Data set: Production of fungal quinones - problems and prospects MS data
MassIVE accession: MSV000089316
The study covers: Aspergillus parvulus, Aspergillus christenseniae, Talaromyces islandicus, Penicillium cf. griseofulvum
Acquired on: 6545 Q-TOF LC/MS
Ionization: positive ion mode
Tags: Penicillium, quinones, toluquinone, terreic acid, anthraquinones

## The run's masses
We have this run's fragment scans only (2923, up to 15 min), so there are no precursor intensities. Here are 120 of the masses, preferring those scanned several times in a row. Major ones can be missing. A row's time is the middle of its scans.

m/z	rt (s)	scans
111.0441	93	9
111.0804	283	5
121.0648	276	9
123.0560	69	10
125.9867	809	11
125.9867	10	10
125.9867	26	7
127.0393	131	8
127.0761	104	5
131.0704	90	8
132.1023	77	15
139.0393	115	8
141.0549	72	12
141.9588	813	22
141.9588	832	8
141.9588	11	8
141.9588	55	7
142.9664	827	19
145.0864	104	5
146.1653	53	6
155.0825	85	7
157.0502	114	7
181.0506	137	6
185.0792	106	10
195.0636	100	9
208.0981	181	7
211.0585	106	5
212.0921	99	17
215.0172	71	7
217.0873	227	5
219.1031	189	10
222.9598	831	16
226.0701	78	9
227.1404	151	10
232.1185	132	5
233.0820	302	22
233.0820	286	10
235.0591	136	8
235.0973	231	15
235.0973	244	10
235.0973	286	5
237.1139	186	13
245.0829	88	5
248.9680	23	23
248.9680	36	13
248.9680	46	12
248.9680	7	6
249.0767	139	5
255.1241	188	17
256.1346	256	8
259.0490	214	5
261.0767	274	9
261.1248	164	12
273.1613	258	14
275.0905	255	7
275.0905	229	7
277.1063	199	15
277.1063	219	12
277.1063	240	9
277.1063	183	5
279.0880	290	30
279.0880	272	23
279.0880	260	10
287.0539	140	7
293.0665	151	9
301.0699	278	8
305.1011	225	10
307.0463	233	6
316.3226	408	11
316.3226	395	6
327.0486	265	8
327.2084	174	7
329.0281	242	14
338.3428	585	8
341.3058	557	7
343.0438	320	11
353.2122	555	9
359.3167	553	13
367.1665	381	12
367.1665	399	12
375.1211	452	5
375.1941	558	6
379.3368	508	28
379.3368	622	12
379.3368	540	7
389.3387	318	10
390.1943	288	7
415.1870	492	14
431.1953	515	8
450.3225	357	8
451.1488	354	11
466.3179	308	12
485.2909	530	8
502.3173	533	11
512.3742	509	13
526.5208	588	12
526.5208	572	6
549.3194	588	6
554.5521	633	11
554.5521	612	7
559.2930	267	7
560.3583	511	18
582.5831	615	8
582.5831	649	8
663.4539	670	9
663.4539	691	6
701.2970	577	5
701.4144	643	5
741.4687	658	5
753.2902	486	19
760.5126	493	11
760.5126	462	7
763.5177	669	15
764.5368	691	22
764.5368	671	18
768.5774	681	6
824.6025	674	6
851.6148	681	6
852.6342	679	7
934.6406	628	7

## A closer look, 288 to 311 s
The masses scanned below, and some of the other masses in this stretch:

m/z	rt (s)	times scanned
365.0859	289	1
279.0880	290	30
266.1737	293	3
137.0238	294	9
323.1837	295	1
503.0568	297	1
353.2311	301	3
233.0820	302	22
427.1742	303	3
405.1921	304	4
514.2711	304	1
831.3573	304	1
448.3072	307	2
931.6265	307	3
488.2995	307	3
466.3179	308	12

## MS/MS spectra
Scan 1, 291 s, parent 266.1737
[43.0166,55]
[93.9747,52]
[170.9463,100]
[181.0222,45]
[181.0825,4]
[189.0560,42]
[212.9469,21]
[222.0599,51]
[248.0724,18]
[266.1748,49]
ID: Ion formula C13H25NNaO3+; adduct and structure open. This ion alone may not settle the call. Some main peaks are unassigned, so the spectrum may be mixed.

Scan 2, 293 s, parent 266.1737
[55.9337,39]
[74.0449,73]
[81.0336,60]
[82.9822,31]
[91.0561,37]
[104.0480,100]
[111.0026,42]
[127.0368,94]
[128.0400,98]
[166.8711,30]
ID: Ion formula C13H25NNaO3+; adduct and structure open. This ion alone may not settle the call. Some main peaks are unassigned, so the spectrum may be mixed.

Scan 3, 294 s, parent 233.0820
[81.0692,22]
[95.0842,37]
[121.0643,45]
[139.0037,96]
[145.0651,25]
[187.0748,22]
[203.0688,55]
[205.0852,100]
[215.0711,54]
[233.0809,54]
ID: Likely formula C13H12O4 ([M+H]+, ion C13H13O4+). (p = 0.89).
Assigned peaks:
  81.0692 C6H9+
  121.0643 C8H9O+
  145.0651 C10H9O+ loss of C3H4O3
  187.0748 C12H11O2+ loss of CH2O2
  203.0688 C12H11O3+ loss of CH2O
  205.0852 C12H13O3+ loss of CO
  233.0809 C13H13O4+ precursor

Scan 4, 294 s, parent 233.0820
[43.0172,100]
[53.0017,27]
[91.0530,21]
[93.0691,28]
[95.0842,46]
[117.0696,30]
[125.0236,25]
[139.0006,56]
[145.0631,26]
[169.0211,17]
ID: Best ion formula, uncertain: C13H13O4+. (p = 0.88).
Assigned peaks:
  43.0172 C2H3O+
  53.0017 C3HO+
  91.0530 C7H7+
  93.0691 C7H9+
  117.0696 C9H9+
  125.0236 C6H5O3+

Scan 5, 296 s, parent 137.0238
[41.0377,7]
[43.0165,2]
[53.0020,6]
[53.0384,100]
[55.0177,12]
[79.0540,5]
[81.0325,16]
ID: Ion formula C7H5O3+; adduct and structure open. (p = 1.00).
Assigned peaks:
  53.0020 C3HO+ loss of C4H4O2
  53.0384 C4H5+ loss of C3O3
  55.0177 C3H3O+ loss of C4H2O2
  81.0325 C5H5O+ loss of C2O2

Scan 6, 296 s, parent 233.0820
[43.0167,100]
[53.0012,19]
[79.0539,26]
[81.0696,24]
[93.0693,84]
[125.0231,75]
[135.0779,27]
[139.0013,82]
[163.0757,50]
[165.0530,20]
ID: Likely formula C13H12O4 ([M+H]+, ion C13H13O4+). (p = 0.82).
Assigned peaks:
  43.0167 C2H3O+
  53.0012 C3HO+
  79.0539 C6H7+
  81.0696 C6H9+
  93.0693 C7H9+
  125.0231 C6H5O3+
  163.0757 C10H11O2+ loss of C3H2O2
  165.0530 C9H9O3+ loss of C4H4O

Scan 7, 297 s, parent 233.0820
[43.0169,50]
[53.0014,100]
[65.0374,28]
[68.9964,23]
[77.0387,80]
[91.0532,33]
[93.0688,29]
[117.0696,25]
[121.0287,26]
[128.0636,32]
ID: Likely formula C13H12O4 ([M+H]+, ion C13H13O4+). (p = 0.76).
Assigned peaks:
  43.0169 C2H3O+
  53.0014 C3HO+
  65.0374 C5H5+
  68.9964 C3HO2+
  77.0387 C6H5+
  91.0532 C7H7+
  93.0688 C7H9+
  117.0696 C9H9+
  121.0287 C7H5O2+

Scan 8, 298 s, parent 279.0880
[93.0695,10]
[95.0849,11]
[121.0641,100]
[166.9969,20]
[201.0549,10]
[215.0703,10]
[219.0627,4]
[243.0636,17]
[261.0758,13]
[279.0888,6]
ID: Likely formula C14H14O6 ([M+H]+, ion C14H15O6+). (p = 0.89).
Structure candidates for C14H14O6 [M+H]+, most likely first:
  CC=CC=CC=CC(O)=C1C(=O)OC(CC(=O)O)C1=O (in silico): 12%
  something else: 88%
Assigned peaks:
  93.0695 C7H9+
  95.0849 C7H11+
  121.0641 C8H9O+
  201.0549 C12H9O3+ loss of C2H6O3
  215.0703 C13H11O3+ loss of CH2O2 + H2O
  243.0636 C14H11O4+ loss of 2 H2O
  261.0758 C14H13O5+ loss of H2O

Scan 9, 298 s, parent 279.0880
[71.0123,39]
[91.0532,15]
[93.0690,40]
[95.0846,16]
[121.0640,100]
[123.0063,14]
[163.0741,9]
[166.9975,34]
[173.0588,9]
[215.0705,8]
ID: Likely formula C14H14O6 ([M+H]+, ion C14H15O6+). (p = 0.82).
Assigned peaks:
  71.0123 C3H3O2+
  91.0532 C7H7+
  93.0690 C7H9+
  95.0846 C7H11+
  121.0640 C8H9O+
  163.0741 C10H11O2+
  173.0588 C11H9O2+
  215.0705 C13H11O3+ loss of CH2O2 + H2O

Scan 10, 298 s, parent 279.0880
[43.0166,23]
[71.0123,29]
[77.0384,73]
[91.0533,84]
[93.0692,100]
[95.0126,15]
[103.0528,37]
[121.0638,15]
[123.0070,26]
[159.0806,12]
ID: Likely formula C14H14O6 ([M+H]+, ion C14H15O6+). (p = 0.76).
Assigned peaks:
  71.0123 C3H3O2+
  77.0384 C6H5+
  91.0533 C7H7+
  93.0692 C7H9+
  95.0126 C5H3O2+
  103.0528 C8H7+
  121.0638 C8H9O+
  159.0806 C11H11O+

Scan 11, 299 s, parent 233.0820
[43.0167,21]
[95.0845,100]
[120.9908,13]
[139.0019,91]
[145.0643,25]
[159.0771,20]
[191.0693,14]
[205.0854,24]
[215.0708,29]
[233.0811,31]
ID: Ion formula C13H13O4+; adduct and structure open. (p = 0.99).
Assigned peaks:
  43.0167 C2H3O+
  145.0643 C10H9O+ loss of C3H4O3
  191.0693 C11H11O3+ loss of C2H2O
  205.0854 C12H13O3+ loss of CO
  215.0708 C13H11O3+ loss of H2O
  233.0811 C13H13O4+ precursor

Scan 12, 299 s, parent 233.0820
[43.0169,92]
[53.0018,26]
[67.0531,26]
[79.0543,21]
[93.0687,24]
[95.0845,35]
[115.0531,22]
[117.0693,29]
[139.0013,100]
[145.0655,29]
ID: Best ion formula, uncertain: C13H13O4+. (p = 0.88).
Assigned peaks:
  43.0169 C2H3O+
  53.0018 C3HO+
  67.0531 C5H7+
  79.0543 C6H7+
  93.0687 C7H9+
  115.0531 C9H7+
  117.0693 C9H9+

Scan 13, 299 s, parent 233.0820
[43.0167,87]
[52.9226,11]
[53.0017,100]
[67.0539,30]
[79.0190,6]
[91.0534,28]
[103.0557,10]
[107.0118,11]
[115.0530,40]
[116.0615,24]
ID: Ion formula C13H13O4+; adduct and structure open. (p = 0.99).
Assigned peaks:
  43.0167 C2H3O+
  53.0017 C3HO+
  67.0539 C5H7+
  91.0534 C7H7+
  115.0530 C9H7+
  116.0615 C9H8+•

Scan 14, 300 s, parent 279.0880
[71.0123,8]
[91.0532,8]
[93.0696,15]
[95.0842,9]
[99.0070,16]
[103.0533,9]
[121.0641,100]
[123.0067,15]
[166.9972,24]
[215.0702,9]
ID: Likely formula C14H14O6 ([M+H]+, ion C14H15O6+). (p = 0.82).
Assigned peaks:
  71.0123 C3H3O2+
  91.0532 C7H7+
  93.0696 C7H9+
  95.0842 C7H11+
  99.0070 C4H3O3+
  103.0533 C8H7+
  121.0641 C8H9O+
  215.0702 C13H11O3+ loss of CH2O2 + H2O

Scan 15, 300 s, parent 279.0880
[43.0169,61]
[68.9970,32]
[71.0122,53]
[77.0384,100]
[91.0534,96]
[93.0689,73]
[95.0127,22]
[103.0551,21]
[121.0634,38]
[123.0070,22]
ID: Likely formula C14H14O6 ([M+H]+, ion C14H15O6+). (p = 0.78).
Assigned peaks:
  43.0169 C2H3O+
  68.9970 C3HO2+
  71.0122 C3H3O2+
  77.0384 C6H5+
  91.0534 C7H7+
  93.0689 C7H9+
  95.0127 C5H3O2+
  121.0634 C8H9O+

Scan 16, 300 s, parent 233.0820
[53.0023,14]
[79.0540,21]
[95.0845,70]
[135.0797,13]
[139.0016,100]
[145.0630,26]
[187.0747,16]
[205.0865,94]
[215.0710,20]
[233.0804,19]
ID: Ion formula C13H13O4+; adduct and structure open.

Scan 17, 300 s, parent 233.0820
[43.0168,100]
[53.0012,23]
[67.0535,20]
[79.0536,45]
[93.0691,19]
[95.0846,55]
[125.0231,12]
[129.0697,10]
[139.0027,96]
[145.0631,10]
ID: Best ion formula, uncertain: C13H13O4+. (p = 0.88).
Assigned peaks:
  43.0168 C2H3O+
  53.0012 C3HO+
  67.0535 C5H7+
  79.0536 C6H7+
  93.0691 C7H9+
  125.0231 C6H5O3+
  129.0697 C10H9+

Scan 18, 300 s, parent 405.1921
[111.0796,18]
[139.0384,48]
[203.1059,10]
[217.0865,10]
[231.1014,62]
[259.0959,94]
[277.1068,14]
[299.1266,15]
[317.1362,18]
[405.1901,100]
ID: Likely formula C22H28O7 ([M+H]+, ion C22H29O7+). (p = 0.97). Class: Furofurans.
Structure candidates for C22H28O7 [M+H]+, most likely first:
  Asteltoxin C, COc1cc(=O)oc(C=CC=CC=CC2OC3OC(C)C(C)(O)C3(C)C2O)c1C: 12%
  something else: 88%
Assigned peaks:
  111.0796 C7H11O+
  139.0384 C7H7O3+
  203.1059 C13H15O2+
  217.0865 C13H13O3+
  231.1014 C14H15O3+
  259.0959 C15H15O4+
  277.1068 C15H17O5+
  299.1266 C18H19O4+
  317.1362 C18H21O5+ loss of C4H8O2
  405.1901 C22H29O7+ precursor

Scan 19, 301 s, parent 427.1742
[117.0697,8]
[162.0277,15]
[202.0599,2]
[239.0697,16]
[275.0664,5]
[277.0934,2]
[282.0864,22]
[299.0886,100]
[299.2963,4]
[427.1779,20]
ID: Appears at about the same time as scan 18, and together they fit one molecule, C22H28O7, as [M+H]+ there and [M+Na]+ here. [M+Na]+, C22H28O7, COc1cc(=O)oc(C=CC=CC=CC2OC3OC(C)C(C)(O)C3(C)C2O)c1C, Asteltoxin C [level 2] A positional isomer or stereoisomer could give the same spectrum.
Assigned peaks:
  162.0277 C7H7NaO3+•
  239.0697 C15H11O3+
  282.0864 C15H15NaO4+•

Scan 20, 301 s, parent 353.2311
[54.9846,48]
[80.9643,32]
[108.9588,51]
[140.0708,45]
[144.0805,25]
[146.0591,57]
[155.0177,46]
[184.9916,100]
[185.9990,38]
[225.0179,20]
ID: By mass alone: 144.0805 C10H10N+, 140.0708 C7H10NO2+.

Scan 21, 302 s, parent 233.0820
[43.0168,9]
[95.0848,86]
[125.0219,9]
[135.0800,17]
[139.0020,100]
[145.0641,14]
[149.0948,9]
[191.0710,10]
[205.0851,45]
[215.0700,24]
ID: Likely formula C13H12O4 ([M+H]+, ion C13H13O4+). (p = 0.71).
Assigned peaks:
  43.0168 C2H3O+
  125.0219 C6H5O3+
  135.0800 C9H11O+ loss of C4H2O3
  145.0641 C10H9O+ loss of C3H4O3
  149.0948 C10H13O+ loss of C3O3
  205.0851 C12H13O3+ loss of CO
  215.0700 C13H11O3+ loss of H2O

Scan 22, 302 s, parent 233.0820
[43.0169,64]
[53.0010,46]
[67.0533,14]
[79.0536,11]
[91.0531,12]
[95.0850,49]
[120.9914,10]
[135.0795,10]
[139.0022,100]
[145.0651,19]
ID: Best ion formula, uncertain: C13H13O4+. (p = 0.88).
Assigned peaks:
  43.0169 C2H3O+
  53.0010 C3HO+
  67.0533 C5H7+
  79.0536 C6H7+
  91.0531 C7H7+
  135.0795 C9H11O+ loss of C4H2O3
  145.0651 C10H9O+ loss of C3H4O3

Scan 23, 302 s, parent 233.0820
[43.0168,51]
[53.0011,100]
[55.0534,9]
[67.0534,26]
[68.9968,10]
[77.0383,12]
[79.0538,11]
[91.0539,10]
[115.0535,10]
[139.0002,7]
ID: Ion formula C13H13O4+; adduct and structure open. (p = 0.99).
Assigned peaks:
  43.0168 C2H3O+
  53.0011 C3HO+
  55.0534 C4H7+
  67.0534 C5H7+
  68.9968 C3HO2+
  77.0383 C6H5+
  79.0538 C6H7+
  91.0539 C7H7+
  115.0535 C9H7+

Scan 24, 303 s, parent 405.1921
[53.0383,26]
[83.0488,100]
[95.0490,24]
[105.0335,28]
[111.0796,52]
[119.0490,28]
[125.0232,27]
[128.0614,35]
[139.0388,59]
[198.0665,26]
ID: Comes out with scan 19, and the two masses fit one molecule, C22H28O7, as [M+Na]+ there and [M+H]+ here. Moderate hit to Asteltoxin C, c1(OC)cc(=O)oc(C=CC=CC=CC2OC3OC(C)C(C)(O)C3(C)C2O)c1C; C22H28O7 as [M+H]+. The formula is firmer than the structure.
Assigned peaks:
  53.0383 C4H5+
  83.0488 C5H7O+
  95.0490 C6H7O+
  105.0335 C7H5O+
  111.0796 C7H11O+
  119.0490 C8H7O+
  128.0614 C10H8+•
  139.0388 C7H7O3+
  198.0665 C13H10O2+•

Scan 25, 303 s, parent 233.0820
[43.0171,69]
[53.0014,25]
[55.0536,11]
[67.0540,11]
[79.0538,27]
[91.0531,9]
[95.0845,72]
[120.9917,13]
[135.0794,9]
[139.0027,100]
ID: Best ion formula, uncertain: C13H13O4+. (p = 0.88).
Assigned peaks:
  43.0171 C2H3O+
  53.0014 C3HO+
  55.0536 C4H7+
  67.0540 C5H7+
  79.0538 C6H7+
  91.0531 C7H7+
  135.0794 C9H11O+ loss of C4H2O3

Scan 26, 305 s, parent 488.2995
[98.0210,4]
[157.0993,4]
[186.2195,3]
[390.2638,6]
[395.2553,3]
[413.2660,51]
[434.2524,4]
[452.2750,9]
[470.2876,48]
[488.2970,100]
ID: Level 2: glycocholic acid | C26H43NO6 | [M+Na]+ | CC(CCC(=O)NCC(=O)O)C1CCC2C3C(O)CC4CC(O)CCC4(C)C3CC(O)C12C.
Assigned peaks:
  98.0210 C2H5NNaO2+
  470.2876 C26H41NNaO5+ loss of H2O
  488.2970 C26H43NNaO6+ precursor

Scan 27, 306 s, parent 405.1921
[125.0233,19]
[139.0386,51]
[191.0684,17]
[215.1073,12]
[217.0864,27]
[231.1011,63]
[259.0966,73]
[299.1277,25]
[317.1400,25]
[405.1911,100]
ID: Comes out with scan 19, and the two masses fit one molecule, C22H28O7, as [M+Na]+ there and [M+H]+ here. The ion is then C22H29O7+.
Structure candidates for C22H28O7 [M+H]+, most likely first:
  Asteltoxin C, COc1cc(=O)oc(C=CC=CC=CC2OC3OC(C)C(C)(O)C3(C)C2O)c1C: 12%
  something else: 88%
Assigned peaks:
  125.0233 C6H5O3+
  139.0386 C7H7O3+
  191.0684 C11H11O3+
  217.0864 C13H13O3+
  231.1011 C14H15O3+
  259.0966 C15H15O4+
  299.1277 C18H19O4+
  405.1911 C22H29O7+ precursor

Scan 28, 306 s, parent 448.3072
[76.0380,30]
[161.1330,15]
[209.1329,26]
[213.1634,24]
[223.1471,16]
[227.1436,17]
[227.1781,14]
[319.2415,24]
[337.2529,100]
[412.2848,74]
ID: Ion formula C26H42NO5+; adduct and structure open. (p = 1.00).
Assigned peaks:
  76.0380 C2H6NO2+
  209.1329 C16H17+
  213.1634 C16H21+
  223.1471 C17H19+
  227.1436 C16H19O+
  227.1781 C17H23+
  319.2415 C24H31+
  337.2529 C24H33O+
  412.2848 C26H38NO3+ loss of 2 H2O

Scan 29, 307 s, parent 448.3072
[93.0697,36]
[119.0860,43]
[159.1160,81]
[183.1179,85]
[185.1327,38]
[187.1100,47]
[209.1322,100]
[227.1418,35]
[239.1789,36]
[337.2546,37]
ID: [M+H-H2O]+ of C26H43NO6: glycocholic acid, CC(CCC(=O)NCC(=O)O)C1CCC2C3C(O)CC4CC(O)CCC4(C)C3CC(O)C12C, or an isomer much like it. (p = 0.92).
Structure candidates for C26H43NO6 [M+H-H2O]+, most likely first:
  glycocholic acid, CC(CCC(=O)NCC(=O)O)C1CCC2C3C(O)CC4CC(O)CCC4(C)C3CC(O)C12C: 20%
  glycohyocholic acid, CC(CCC(=O)NCC(=O)O)C1CCC2C3C(O)C(O)C4CC(O)CCC4(C)C3CCC12C: 7%
  something else: 73%
Assigned peaks:
  93.0697 C7H9+
  119.0860 C9H11+
  159.1160 C12H15+
  185.1327 C14H17+
  187.1100 C13H15O+
  209.1322 C16H17+
  227.1418 C16H19O+
  239.1789 C18H23+

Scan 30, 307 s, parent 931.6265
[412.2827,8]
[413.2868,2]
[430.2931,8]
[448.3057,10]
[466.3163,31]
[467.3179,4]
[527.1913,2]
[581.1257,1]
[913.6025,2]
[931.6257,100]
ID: Comes out with scan 26, and the two masses fit one molecule, C26H43NO6, as [M+Na]+ there and [2M+H]+ here. The ion is then C52H87N2O12+.
Assigned peaks:
  412.2827 C26H38NO3+
  430.2931 C26H40NO4+
  448.3057 C26H42NO5+
  466.3163 C26H44NO6+
  931.6257 C52H87N2O12+ precursor

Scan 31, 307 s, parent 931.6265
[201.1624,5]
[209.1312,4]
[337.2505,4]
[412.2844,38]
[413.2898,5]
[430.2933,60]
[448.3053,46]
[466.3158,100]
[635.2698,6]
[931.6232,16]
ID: Comes out with scan 26, and together they fit one molecule, C26H43NO6, as [M+Na]+ there and [2M+H]+ here. That would make the ion C52H87N2O12+.
Assigned peaks:
  201.1624 C15H21+
  412.2844 C26H38NO3+
  430.2933 C26H40NO4+
  448.3053 C26H42NO5+
  466.3158 C26H44NO6+
  931.6232 C52H87N2O12+ precursor

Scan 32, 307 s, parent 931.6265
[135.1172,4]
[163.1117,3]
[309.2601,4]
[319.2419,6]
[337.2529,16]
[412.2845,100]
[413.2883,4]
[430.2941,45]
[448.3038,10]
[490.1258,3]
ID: Comes out with scan 26, and the two masses fit one molecule, C26H43NO6, as [M+Na]+ there and [2M+H]+ here. The ion is then C52H87N2O12+.
Assigned peaks:
  135.1172 C10H15+
  319.2419 C24H31+
  337.2529 C24H33O+
  412.2845 C26H38NO3+
  430.2941 C26H40NO4+
  448.3038 C26H42NO5+

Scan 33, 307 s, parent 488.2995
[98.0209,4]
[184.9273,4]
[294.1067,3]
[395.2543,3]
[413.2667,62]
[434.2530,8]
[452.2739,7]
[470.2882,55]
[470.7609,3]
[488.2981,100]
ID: C26H43NO6, seen as [M+Na]+. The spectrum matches glycocholic acid, C12C(O)CC3CC(O)CCC3(C)C1CC(O)C1(C)C(C(C)CCC(=O)NCC(=O)O)CCC21 (MSI level 2). No standard was run, so an isomer is possible.
Assigned peaks:
  98.0209 C2H5NNaO2+
  470.2882 C26H41NNaO5+ loss of H2O
  488.2981 C26H43NNaO6+ precursor

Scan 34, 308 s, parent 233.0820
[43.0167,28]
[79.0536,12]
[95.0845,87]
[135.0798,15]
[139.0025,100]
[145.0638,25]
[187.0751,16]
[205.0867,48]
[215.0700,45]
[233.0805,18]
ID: Ion formula C13H13O4+; adduct and structure open. (p = 0.99).
Assigned peaks:
  43.0167 C2H3O+
  79.0536 C6H7+
  135.0798 C9H11O+ loss of C4H2O3
  145.0638 C10H9O+ loss of C3H4O3
  187.0751 C12H11O2+ loss of CH2O2
  215.0700 C13H11O3+ loss of H2O
  233.0805 C13H13O4+ precursor

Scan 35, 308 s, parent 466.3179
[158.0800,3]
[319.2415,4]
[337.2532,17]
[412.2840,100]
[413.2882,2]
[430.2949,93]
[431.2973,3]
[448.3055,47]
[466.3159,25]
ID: Appears at about the same time as scan 26, and the two masses fit one molecule, C26H43NO6, as [M+Na]+ there and [M+H]+ here. [M+H]+, C26H43NO6, CC(CCC(=O)NCC(=O)O)C1CCC2C3C(O)CC4CC(O)CCC4(C)C3CC(O)C12C, glycocholic acid [level 2] A positional isomer or stereoisomer could give the same spectrum.
Assigned peaks:
  319.2415 C24H31+
  337.2532 C24H33O+
  412.2840 C26H38NO3+ loss of 3 H2O
  430.2949 C26H40NO4+ loss of 2 H2O
  448.3055 C26H42NO5+ loss of H2O
  466.3159 C26H44NO6+ precursor

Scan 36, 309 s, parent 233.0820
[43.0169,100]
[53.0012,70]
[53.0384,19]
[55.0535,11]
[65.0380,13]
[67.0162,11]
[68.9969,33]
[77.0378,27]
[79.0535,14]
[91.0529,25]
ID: Ion formula C13H13O4+; adduct and structure open. (p = 0.99).
Assigned peaks:
  43.0169 C2H3O+
  53.0012 C3HO+
  53.0384 C4H5+
  55.0535 C4H7+
  65.0380 C5H5+
  68.9969 C3HO2+
  77.0378 C6H5+
  79.0535 C6H7+
  91.0529 C7H7+

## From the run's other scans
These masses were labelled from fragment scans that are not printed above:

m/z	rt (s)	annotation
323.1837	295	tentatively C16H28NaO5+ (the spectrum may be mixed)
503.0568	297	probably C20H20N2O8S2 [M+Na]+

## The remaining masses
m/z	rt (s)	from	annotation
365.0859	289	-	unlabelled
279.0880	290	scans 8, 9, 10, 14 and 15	probably C14H14O6 [M+H]+
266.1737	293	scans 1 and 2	probably C13H25NNaO3+ (the spectrum may be mixed)
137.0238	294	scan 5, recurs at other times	C7H5O3+ (perhaps background, or a peak's tail)
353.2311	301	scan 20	unlabelled
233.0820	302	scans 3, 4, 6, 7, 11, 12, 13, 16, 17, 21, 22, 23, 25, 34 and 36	probably C13H12O4 [M+H]+
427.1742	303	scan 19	putatively Asteltoxin C, C22H28O7 [M+Na]+
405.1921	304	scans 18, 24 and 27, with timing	probably [M+H]+ of the molecule that gives 427.1742 (putatively Asteltoxin C)
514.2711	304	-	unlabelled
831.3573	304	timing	probably [2M+Na]+ of the molecule that gives 427.1742 (putatively Asteltoxin C)
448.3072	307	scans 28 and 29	glycocholic acid or an isomer, C26H43NO6 [M+H-H2O]+
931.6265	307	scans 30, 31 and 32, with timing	probably [2M+H]+ of the molecule that gives 466.3179 (putatively glycocholic acid)
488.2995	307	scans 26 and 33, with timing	probably [M+Na]+ of the molecule that gives 466.3179 (putatively glycocholic acid)
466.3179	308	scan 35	putatively glycocholic acid, C26H43NO6 [M+H]+

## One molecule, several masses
- At 303 s, 3 masses probably come from one molecule, putatively Asteltoxin C (C22H28O7): 427.1742 [M+Na]+, 405.1921 [M+H]+ and 831.3573 [2M+Na]+.
- At 308 s, 3 masses probably come from one molecule, putatively glycocholic acid (C26H43NO6): 466.3179 [M+H]+, 488.2995 [M+Na]+ and 931.6265 [2M+H]+.